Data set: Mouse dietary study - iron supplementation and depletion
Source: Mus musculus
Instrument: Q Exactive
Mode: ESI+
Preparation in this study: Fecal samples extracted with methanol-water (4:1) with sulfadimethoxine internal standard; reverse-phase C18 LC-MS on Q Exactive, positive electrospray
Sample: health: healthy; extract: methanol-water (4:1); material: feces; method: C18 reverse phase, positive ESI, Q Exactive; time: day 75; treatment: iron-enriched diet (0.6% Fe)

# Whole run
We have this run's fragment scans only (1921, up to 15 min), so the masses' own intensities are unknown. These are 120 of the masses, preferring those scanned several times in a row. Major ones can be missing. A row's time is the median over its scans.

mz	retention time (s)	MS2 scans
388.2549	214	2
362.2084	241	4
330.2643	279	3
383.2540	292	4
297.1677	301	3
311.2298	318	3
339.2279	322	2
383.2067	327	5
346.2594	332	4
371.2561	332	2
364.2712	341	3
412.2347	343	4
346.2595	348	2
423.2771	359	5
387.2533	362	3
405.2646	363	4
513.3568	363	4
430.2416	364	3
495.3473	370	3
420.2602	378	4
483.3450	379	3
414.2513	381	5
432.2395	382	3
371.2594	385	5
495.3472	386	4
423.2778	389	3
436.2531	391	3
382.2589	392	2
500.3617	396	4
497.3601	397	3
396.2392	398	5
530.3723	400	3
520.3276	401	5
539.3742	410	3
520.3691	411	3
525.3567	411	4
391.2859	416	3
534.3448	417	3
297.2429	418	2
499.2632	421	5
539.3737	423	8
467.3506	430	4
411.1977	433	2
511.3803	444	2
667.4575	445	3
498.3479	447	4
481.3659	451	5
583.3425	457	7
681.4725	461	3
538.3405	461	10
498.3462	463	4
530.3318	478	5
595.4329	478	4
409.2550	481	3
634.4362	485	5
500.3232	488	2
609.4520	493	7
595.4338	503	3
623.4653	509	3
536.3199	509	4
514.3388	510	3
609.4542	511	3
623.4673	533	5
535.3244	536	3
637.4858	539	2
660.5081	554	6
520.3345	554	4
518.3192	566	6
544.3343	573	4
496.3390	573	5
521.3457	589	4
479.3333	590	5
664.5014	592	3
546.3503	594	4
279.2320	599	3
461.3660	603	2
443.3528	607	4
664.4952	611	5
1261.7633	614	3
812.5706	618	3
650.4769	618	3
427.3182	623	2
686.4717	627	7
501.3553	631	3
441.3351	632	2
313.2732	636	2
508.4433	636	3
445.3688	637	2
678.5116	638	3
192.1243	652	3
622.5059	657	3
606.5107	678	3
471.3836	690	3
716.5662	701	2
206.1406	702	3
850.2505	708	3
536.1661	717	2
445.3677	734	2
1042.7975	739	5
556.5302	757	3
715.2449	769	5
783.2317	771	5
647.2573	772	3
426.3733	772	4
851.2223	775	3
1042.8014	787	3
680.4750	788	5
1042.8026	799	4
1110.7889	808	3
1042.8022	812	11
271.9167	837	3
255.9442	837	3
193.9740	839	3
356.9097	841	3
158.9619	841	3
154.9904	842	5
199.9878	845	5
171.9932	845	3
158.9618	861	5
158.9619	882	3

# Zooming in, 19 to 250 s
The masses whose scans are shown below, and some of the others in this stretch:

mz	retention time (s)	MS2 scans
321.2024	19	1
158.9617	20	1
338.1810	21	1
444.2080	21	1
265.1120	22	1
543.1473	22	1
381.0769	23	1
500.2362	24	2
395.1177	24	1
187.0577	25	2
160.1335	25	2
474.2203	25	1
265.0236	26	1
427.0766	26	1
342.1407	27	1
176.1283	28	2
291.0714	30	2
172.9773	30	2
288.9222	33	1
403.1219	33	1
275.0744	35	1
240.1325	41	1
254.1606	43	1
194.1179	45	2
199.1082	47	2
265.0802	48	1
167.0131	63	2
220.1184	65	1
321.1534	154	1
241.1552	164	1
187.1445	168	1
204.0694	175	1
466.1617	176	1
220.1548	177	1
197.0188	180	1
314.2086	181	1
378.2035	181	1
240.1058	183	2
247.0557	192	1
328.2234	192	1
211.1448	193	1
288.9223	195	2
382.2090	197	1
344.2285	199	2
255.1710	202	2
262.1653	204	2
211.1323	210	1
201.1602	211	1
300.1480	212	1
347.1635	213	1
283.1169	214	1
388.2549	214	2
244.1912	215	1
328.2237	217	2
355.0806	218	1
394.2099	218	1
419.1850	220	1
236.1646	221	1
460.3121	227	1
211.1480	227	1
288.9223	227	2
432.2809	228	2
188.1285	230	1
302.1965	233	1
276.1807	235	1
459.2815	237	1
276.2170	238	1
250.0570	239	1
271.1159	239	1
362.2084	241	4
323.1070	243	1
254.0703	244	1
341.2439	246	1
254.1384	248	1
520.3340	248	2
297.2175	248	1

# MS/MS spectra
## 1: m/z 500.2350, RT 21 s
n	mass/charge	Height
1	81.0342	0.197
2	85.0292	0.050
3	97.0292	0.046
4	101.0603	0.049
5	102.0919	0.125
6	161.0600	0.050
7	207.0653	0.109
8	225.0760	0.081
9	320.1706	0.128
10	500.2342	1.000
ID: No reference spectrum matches. Ranked ion formulas (unconfirmed): C20H38NO13+, score 0.69. Under C20H38NO13+: assigned product ions: 320.1706 C14H26NO7+, 225.0760 C11H13O5+, 207.0653 C11H11O4+, 161.0600 C10H9O2+, 101.0603 C5H9O2+, 97.0292 C5H5O2+, 85.0292 C4H5O2+, 81.0342 C5H5O+.

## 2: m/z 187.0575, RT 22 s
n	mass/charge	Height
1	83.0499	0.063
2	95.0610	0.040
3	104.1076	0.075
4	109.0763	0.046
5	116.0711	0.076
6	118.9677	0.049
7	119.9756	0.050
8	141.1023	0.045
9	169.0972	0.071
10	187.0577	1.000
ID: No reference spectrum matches. No formula scored well.

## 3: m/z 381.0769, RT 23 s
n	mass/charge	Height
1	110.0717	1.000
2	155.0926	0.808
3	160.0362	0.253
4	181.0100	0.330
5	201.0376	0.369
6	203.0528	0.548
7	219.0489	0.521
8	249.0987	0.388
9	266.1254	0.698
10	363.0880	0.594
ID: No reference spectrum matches. No formula scored well. Low-mass fragments fit 110.0717 C5H8N3+. Commonly read as 110.0717 (histidine immonium), though other structures fit.

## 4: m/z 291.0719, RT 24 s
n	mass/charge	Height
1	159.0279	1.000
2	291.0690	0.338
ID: [M+Na]+ of C10H12N4O5, probably Inosine, O=c1nc[nH]c2c1ncn2C1OC(CO)C(O)C1O. Confidence 0.80. Likely class: Purine nucleosides.
Chance of each structure for C10H12N4O5 [M+Na]+:
Inosine, O=c1nc[nH]c2c1ncn2C1OC(CO)C(O)C1O 0.80
other 0.20
Assigned peaks:
m/z 291.0690 C10H12N4NaO5+ precursor
m/z 159.0279 C5H4N4NaO+ (C5H8O4 lost)

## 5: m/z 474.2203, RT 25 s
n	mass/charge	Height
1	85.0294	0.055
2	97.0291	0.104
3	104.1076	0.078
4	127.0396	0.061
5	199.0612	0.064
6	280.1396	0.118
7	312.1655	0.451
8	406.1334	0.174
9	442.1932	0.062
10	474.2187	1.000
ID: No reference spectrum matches. No formula scored well. Low-mass fragments fit 127.0396 C6H7O3+, 104.1076 C5H14NO+, 97.0291 C5H5O2+, 85.0294 C4H5O2+. Commonly read as 104.1076 (choline), though other structures fit.

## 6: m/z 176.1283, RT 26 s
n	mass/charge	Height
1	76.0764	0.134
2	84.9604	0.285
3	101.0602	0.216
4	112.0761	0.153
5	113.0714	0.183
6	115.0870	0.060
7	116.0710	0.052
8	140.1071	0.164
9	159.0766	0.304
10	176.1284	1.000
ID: Likely formula C8H17NO3 ([M+H]+, ion C8H18NO3+). Confidence 0.95.
Chance of each structure for C8H17NO3 [M+H]+:
5-(3-hydroxypropylamino)pentanoic acid, O=C(O)CCCCNCCCO 0.15
other 0.85
Assigned peaks:
m/z 176.1284 C8H18NO3+ precursor
m/z 140.1071 C8H14NO+ (2 H2O lost)
m/z 116.0710 C5H10NO2+ (C3H8O lost)
m/z 112.0761 C6H10NO+
m/z 101.0602 C5H9O2+ (C3H9NO lost)
m/z 76.0764 C3H10NO+ (C5H8O2 lost)

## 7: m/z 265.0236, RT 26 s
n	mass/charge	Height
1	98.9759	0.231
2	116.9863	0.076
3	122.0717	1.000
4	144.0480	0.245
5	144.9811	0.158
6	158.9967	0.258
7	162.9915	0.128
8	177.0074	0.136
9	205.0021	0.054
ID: Likely calcium adduct ion: CaC7H13O8+. This scan alone may not settle the call. Confidence 0.95.

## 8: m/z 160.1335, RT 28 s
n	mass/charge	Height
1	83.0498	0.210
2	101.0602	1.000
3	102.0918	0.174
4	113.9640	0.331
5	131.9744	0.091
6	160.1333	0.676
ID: Tentative composition C8H18NO2+. Confidence 0.66.
Chance of each structure for C8H18NO2 [M]+:
(2-hydroxy-4-oxopentyl)-trimethylazanium, CC(=O)CC(O)C[N+](C)(C)C 0.41
other 0.59
Assigned peaks:
m/z 160.1333 C8H18NO2+ precursor
m/z 102.0918 C5H12NO+ (C3H6O lost)
m/z 101.0602 C5H9O2+ (C3H9N lost)
m/z 83.0498 C5H7O+

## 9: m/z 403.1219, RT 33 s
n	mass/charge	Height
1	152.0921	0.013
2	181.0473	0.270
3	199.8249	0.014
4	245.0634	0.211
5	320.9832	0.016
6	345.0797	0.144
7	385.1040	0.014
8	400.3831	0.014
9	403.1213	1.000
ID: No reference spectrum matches. Ranked ion formulas (unconfirmed): C15H24NaO11+, score 0.24.

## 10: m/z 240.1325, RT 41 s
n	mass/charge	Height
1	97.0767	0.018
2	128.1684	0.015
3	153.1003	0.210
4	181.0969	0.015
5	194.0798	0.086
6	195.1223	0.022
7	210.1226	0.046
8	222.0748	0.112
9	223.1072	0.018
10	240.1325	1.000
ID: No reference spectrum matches. No formula scored well. Neutral losses: CH2O to 210.1226. Low-mass fragments fit 97.0767 C5H9N2+.

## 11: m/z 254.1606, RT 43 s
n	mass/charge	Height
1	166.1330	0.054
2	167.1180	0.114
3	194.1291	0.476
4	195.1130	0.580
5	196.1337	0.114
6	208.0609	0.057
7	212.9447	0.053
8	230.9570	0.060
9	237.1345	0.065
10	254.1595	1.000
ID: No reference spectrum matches. No formula scored well. Neutral losses: NH3 to 237.1345.

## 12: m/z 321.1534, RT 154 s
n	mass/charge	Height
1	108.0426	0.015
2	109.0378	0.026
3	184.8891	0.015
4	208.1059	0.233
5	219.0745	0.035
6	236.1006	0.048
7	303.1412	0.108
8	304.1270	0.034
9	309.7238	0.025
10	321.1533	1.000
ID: Tentative composition C13H22N4NaO4+. Confidence 0.76.
Chance of each structure for C13H22N4O4 [M+Na]+:
CC(=O)NC(C)C(=O)N1CCCC1C(=O)NC(C)C(N)=O 0.29
CC(NC(=O)C1CCCN1C(=O)C1CC(O)CN1)C(N)=O (in silico) 0.05
other 0.66
Assigned peaks:
m/z 321.1533 C13H22N4NaO4+ precursor
m/z 304.1270 C13H19N3NaO4+ (NH3 lost)
m/z 236.1006 C9H15N3NaO3+ (C4H7NO lost)
m/z 219.0745 C9H12N2NaO3+ (C4H10N2O lost)
m/z 208.1059 C8H15N3NaO2+ (C5H7NO2 lost)
m/z 109.0378 C3H6N2NaO+
m/z 108.0426 C4H7NNaO+

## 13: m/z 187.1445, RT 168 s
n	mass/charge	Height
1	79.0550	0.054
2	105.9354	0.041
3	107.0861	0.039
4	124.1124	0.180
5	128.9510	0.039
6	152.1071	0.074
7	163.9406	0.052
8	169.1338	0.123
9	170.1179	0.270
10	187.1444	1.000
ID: Likely formula C9H18N2O2 ([M+H]+, ion C9H19N2O2+). Confidence 0.80.
Assigned peaks:
m/z 187.1444 C9H19N2O2+ precursor
m/z 170.1179 C9H16NO2+ (NH3 lost)
m/z 169.1338 C9H17N2O+ (H2O lost)
m/z 152.1071 C9H14NO+ (H2O + NH3 lost)
m/z 124.1124 C8H14N+ (CH5NO2 lost)
m/z 107.0861 C8H11+
m/z 79.0550 C6H7+

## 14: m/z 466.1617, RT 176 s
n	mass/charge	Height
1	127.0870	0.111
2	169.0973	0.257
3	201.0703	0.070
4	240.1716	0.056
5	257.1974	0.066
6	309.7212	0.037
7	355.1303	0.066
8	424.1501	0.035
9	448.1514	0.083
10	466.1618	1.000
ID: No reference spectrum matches. No formula scored well. Neutral losses: H2O to 448.1514. Low-mass fragments fit 127.0870 C6H11N2O+.

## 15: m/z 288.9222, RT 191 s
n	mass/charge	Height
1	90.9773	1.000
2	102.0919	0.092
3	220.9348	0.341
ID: Reads as inorganic or metal-containing ion. Confidence 0.65.

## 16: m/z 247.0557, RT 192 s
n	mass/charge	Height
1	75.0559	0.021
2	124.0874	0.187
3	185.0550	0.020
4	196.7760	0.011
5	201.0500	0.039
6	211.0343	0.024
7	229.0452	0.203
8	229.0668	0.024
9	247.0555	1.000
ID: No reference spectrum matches. No formula scored well. Neutral losses: H2O to 229.0452, 2 H2O to 211.0343, CH2O2 to 201.0500. Low-mass fragments fit 75.0559 C2H7N2O+.

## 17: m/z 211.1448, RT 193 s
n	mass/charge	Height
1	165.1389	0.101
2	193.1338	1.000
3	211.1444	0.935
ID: [M+H]+ of C11H18N2O2; best candidate, uncertain: 8-(1H-imidazol-5-yl)octanoic acid, O=C(O)CCCCCCCc1cnc[nH]1. Confidence 0.54.
Chance of each structure for C11H18N2O2 [M+H]+:
8-(1H-imidazol-5-yl)octanoic acid, O=C(O)CCCCCCCc1cnc[nH]1 0.54
other 0.46
Assigned peaks:
m/z 211.1444 C11H19N2O2+ precursor
m/z 193.1338 C11H17N2O+ (H2O lost)
m/z 165.1389 C10H17N2+ (CH2O2 lost)

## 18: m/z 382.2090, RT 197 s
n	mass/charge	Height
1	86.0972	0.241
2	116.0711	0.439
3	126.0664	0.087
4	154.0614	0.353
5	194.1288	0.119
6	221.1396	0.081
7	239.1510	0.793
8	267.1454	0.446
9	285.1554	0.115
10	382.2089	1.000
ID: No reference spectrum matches. Ranked ion formulas (unconfirmed): C17H28N5O5+, score 0.26. Low-mass fragments fit 154.0614 C6H8N3O2+, 126.0664 C5H8N3O+, 116.0711 C5H10NO2+, 86.0972 C5H12N+. Commonly read as 86.0972 (leucine or isoleucine immonium), though other structures fit.

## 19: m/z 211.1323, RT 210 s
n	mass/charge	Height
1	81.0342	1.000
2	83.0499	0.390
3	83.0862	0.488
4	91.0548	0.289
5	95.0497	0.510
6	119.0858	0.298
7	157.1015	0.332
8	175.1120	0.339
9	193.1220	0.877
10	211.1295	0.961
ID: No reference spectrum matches. No formula scored well. Neutral losses: H2O to 193.1220, 2 H2O to 175.1120, 3 H2O to 157.1015. Low-mass fragments fit 119.0858 C9H11+, 95.0497 C6H7O+, 91.0548 C7H7+, 83.0862 C6H11+, 83.0499 C5H7O+, 81.0342 C5H5O+. Commonly read as 91.0548 (benzyl or tropylium), though other structures fit.

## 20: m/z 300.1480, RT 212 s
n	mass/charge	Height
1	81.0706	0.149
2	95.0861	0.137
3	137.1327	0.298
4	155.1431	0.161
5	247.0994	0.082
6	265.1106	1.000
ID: Tentative composition C11H26NO6S+. Confidence 0.73.
Assigned peaks:
m/z 265.1106 C11H21O5S+ (H2O + NH3 lost)
m/z 155.1431 C10H19O+
m/z 137.1327 C10H17+
m/z 95.0861 C7H11+
m/z 81.0706 C6H9+

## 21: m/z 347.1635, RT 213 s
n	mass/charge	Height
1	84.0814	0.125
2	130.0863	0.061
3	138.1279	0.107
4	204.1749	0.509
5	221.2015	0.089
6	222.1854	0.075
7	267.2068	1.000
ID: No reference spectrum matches. Ranked ion formulas (unconfirmed): C15H27N2O5S+, score 0.53. If right, neutral C15H26N2O5S, [M+H]+. Under C15H27N2O5S+: fragments: 267.2068 C15H27N2O2+, 222.1854 C14H24NO+, 221.2015 C14H25N2+, 204.1749 C14H22N+, 138.1279 C9H16N+, 130.0863 C6H12NO2+, 84.0814 C5H10N+. Neutral losses: SO3 to 267.2068.

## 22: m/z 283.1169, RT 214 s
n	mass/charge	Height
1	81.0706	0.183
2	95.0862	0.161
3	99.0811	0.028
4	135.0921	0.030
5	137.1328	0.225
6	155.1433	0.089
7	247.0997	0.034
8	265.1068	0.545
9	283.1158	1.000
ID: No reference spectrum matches. No formula scored well. Neutral losses: H2O to 265.1068. Low-mass fragments fit 137.1328 C10H17+, 135.0921 C8H11N2+, 99.0811 C6H11O+, 95.0862 C7H11+, 81.0706 C6H9+.

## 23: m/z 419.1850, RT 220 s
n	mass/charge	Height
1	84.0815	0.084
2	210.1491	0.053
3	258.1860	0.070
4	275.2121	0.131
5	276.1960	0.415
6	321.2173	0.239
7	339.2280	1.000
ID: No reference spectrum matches. Ranked ion formulas (unconfirmed): C18H31N2O7S+, score 0.31. Neutral losses: SO3 to 339.2280. Low-mass fragments fit 84.0815 C5H10N+.

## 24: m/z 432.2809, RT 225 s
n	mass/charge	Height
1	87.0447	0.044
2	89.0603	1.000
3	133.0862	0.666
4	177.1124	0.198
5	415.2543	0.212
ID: [M+NH4]+ of C18H38O10, probably Nonaethylene glycol, OCCOCCOCCOCCOCCOCCOCCOCCOCCO. Confidence 0.88. Likely class: Organooxygen compounds.
Chance of each structure for C18H38O10 [M+NH4]+:
Nonaethylene glycol, OCCOCCOCCOCCOCCOCCOCCOCCOCCO 0.88
other 0.12
Assigned peaks:
m/z 415.2543 C18H39O10+ (NH3 lost)
m/z 177.1124 C8H17O4+
m/z 133.0862 C6H13O3+
m/z 89.0603 C4H9O2+
m/z 87.0447 C4H7O2+

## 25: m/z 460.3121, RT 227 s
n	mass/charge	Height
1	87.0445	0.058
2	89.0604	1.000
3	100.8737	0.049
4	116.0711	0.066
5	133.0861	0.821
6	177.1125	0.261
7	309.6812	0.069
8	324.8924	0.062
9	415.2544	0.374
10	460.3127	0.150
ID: [M+NH4]+ of C20H42O10; best candidate, uncertain: PEG-10EO, CCOCCOCCOCCOCCOCCOCCOCCOCCOCCO. Confidence 0.53. Likely class: Organooxygen compounds.
Chance of each structure for C20H42O10 [M+NH4]+:
PEG-10EO, CCOCCOCCOCCOCCOCCOCCOCCOCCOCCO 0.53
other 0.47
Assigned peaks:
m/z 460.3127 C20H46NO10+ precursor
m/z 415.2544 C18H39O10+ (C2H7N lost)
m/z 177.1125 C8H17O4+
m/z 133.0861 C6H13O3+
m/z 89.0604 C4H9O2+
m/z 87.0445 C4H7O2+

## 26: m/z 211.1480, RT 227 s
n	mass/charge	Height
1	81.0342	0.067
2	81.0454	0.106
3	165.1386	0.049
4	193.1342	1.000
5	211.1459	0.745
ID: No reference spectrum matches. No formula scored well.

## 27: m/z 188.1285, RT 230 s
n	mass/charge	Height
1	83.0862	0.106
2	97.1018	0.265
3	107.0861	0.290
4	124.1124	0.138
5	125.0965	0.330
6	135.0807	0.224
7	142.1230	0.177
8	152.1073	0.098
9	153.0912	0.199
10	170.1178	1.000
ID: [M+H]+ of C9H17NO3; best candidate, uncertain: 9-amino-9-oxononanoic acid, NC(=O)CCCCCCCC(=O)O. Confidence 0.53. Likely class: Fatty Acyls.
Chance of each structure for C9H17NO3 [M+H]+:
9-amino-9-oxononanoic acid, NC(=O)CCCCCCCC(=O)O 0.53
8-amino-7-oxononanoic acid, CC(N)C(=O)CCCCCC(=O)O 0.07
8-amino-2-methyl-8-oxooctanoic acid, CC(CCCCCC(N)=O)C(=O)O 0.05
other 0.35
Assigned peaks:
m/z 170.1178 C9H16NO2+ (H2O lost)
m/z 153.0912 C9H13O2+ (H2O + NH3 lost)
m/z 152.1073 C9H14NO+ (2 H2O lost)
m/z 142.1230 C8H16NO+ (CH2O2 lost)
m/z 135.0807 C9H11O+ (2 H2O + NH3 lost)
m/z 125.0965 C8H13O+ (CH5NO2 lost)
m/z 124.1124 C8H14N+ (CH2O2 + H2O lost)
m/z 107.0861 C8H11+
m/z 97.1018 C7H13+ (C2H5NO3 lost)
m/z 83.0862 C6H11+ (C3H7NO3 lost)

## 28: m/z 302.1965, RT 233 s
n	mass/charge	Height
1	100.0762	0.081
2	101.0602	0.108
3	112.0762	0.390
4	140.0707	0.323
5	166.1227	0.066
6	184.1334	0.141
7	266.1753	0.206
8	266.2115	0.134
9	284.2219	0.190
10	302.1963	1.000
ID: Likely formula C15H27NO5 ([M+H]+, ion C15H28NO5+). Confidence 0.88.
Assigned peaks:
m/z 302.1963 C15H28NO5+ precursor
m/z 266.1753 C15H24NO3+ (2 H2O lost)
m/z 184.1334 C10H18NO2+ (C5H10O3 lost)
m/z 166.1227 C10H16NO+ (C5H12O4 lost)
m/z 140.0707 C7H10NO2+ (C8H18O3 lost)
m/z 112.0762 C6H10NO+ (C9H18O4 lost)
m/z 101.0602 C5H9O2+
m/z 100.0762 C5H10NO+

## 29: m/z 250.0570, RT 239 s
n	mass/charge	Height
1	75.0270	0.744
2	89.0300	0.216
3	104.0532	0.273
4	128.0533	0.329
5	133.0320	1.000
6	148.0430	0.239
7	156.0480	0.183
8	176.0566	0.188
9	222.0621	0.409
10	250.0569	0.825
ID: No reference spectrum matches. Ranked ion formulas (unconfirmed): C9H16NO3S2+, score 0.86. If right, neutral C9H15NO3S2, [M+H]+. Under C9H16NO3S2+: assigned ions: 222.0621 C8H16NO2S2+, 176.0566 C7H14NS2+, 156.0480 C7H10NOS+, 148.0430 C5H10NO2S+, 133.0320 C5H9O2S+, 128.0533 C6H10NS+, 104.0532 C4H10NS+, 75.0270 C3H7S+. Neutral losses: CO to 222.0621, C2H2O3 to 176.0566.

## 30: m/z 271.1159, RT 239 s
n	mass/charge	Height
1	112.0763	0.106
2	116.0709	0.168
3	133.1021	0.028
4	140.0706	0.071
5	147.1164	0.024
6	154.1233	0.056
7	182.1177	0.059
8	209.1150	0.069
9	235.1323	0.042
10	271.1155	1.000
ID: Tentative composition C11H20NaO6+. Another ion of the same compound would help confirm this.

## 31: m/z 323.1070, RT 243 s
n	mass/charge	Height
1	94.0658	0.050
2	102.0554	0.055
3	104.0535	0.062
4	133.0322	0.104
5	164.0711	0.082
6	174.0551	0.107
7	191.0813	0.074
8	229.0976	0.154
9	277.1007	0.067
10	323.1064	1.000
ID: Tentative composition C15H19N2O4S+. Confidence 0.69. Likely class: Carboxylic acids and derivatives.
Assigned peaks:
m/z 323.1064 C15H19N2O4S+ precursor
m/z 277.1007 C14H17N2O2S+ (CH2O2 lost)
m/z 229.0976 C13H13N2O2+ (C2H6O2S lost)
m/z 174.0551 C10H8NO2+ (C5H11NO2S lost)
m/z 164.0711 C9H10NO2+ (C6H9NO2S lost)
m/z 133.0322 C5H9O2S+ (C10H10N2O2 lost)
m/z 104.0535 C4H10NS+
m/z 102.0554 C4H8NO2+
m/z 94.0658 C6H8N+

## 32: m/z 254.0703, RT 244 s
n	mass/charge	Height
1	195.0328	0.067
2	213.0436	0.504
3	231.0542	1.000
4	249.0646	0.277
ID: Reads as metal adduct ion. Confidence 0.73.

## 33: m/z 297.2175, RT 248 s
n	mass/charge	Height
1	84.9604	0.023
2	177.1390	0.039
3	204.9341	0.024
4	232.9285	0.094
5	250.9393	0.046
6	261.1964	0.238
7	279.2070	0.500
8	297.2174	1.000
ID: Likely formula C16H28N2O3 ([M+H]+, ion C16H29N2O3+). Confidence 0.82.
Assigned peaks:
m/z 297.2174 C16H29N2O3+ precursor
m/z 279.2070 C16H27N2O2+ (H2O lost)
m/z 261.1964 C16H25N2O+ (2 H2O lost)
m/z 177.1390 C11H17N2+ (C5H12O3 lost)

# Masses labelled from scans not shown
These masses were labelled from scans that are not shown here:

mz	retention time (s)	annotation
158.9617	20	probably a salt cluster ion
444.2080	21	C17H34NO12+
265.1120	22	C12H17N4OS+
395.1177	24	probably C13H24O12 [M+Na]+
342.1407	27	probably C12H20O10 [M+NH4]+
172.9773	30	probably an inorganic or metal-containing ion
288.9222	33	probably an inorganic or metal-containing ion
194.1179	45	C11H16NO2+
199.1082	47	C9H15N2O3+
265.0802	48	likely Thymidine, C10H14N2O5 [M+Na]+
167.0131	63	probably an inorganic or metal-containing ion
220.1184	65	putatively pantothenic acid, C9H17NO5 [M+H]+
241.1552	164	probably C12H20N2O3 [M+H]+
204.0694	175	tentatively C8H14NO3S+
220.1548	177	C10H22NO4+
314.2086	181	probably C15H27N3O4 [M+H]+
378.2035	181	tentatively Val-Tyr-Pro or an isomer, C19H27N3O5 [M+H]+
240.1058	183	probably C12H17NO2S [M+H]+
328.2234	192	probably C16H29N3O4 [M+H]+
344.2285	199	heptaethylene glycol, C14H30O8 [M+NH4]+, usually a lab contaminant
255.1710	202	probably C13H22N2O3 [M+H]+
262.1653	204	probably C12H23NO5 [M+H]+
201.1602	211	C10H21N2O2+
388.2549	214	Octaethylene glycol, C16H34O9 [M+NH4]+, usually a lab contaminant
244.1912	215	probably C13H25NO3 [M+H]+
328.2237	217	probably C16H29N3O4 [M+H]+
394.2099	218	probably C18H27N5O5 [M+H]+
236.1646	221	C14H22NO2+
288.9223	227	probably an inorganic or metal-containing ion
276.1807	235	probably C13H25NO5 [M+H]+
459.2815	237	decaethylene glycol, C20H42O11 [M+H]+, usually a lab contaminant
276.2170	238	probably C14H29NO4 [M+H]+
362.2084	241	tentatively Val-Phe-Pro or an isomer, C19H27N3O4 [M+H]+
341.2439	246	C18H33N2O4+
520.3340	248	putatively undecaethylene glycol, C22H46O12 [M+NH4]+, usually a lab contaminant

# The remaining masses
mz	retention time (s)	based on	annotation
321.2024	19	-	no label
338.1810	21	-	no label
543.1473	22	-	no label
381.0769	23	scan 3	no label
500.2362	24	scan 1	no label
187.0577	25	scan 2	no label
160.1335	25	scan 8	tentatively C8H18NO2+
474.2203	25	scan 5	no label
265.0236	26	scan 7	probably a calcium adduct ion
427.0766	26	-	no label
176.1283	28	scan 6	probably C8H17NO3 [M+H]+
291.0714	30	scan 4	likely Inosine, C10H12N4O5 [M+Na]+
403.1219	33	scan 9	no label
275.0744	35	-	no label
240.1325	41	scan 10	no label
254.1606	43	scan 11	no label
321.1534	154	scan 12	tentatively C13H22N4NaO4+
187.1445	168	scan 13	probably C9H18N2O2 [M+H]+
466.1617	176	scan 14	no label
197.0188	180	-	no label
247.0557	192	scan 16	no label
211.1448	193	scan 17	tentatively 8-(1H-imidazol-5-yl)octanoic acid, C11H18N2O2 [M+H]+
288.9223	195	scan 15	probably an inorganic or metal-containing ion
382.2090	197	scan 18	no label
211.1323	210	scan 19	no label
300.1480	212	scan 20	tentatively C11H26NO6S+
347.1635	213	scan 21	no label
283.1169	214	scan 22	no label
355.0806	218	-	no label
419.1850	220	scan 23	no label
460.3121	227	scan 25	tentatively PEG-10EO, C20H42O10 [M+NH4]+, usually a lab contaminant
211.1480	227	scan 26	no label
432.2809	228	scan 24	likely Nonaethylene glycol, C18H38O10 [M+NH4]+, usually a lab contaminant
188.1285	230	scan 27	tentatively 9-amino-9-oxononanoic acid, C9H17NO3 [M+H]+
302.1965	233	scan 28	probably C15H27NO5 [M+H]+
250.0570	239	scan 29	no label
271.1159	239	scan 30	tentatively C11H20NaO6+
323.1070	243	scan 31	tentatively C15H19N2O4S+
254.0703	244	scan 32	probably a metal adduct ion
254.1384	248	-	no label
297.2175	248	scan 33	probably C16H28N2O3 [M+H]+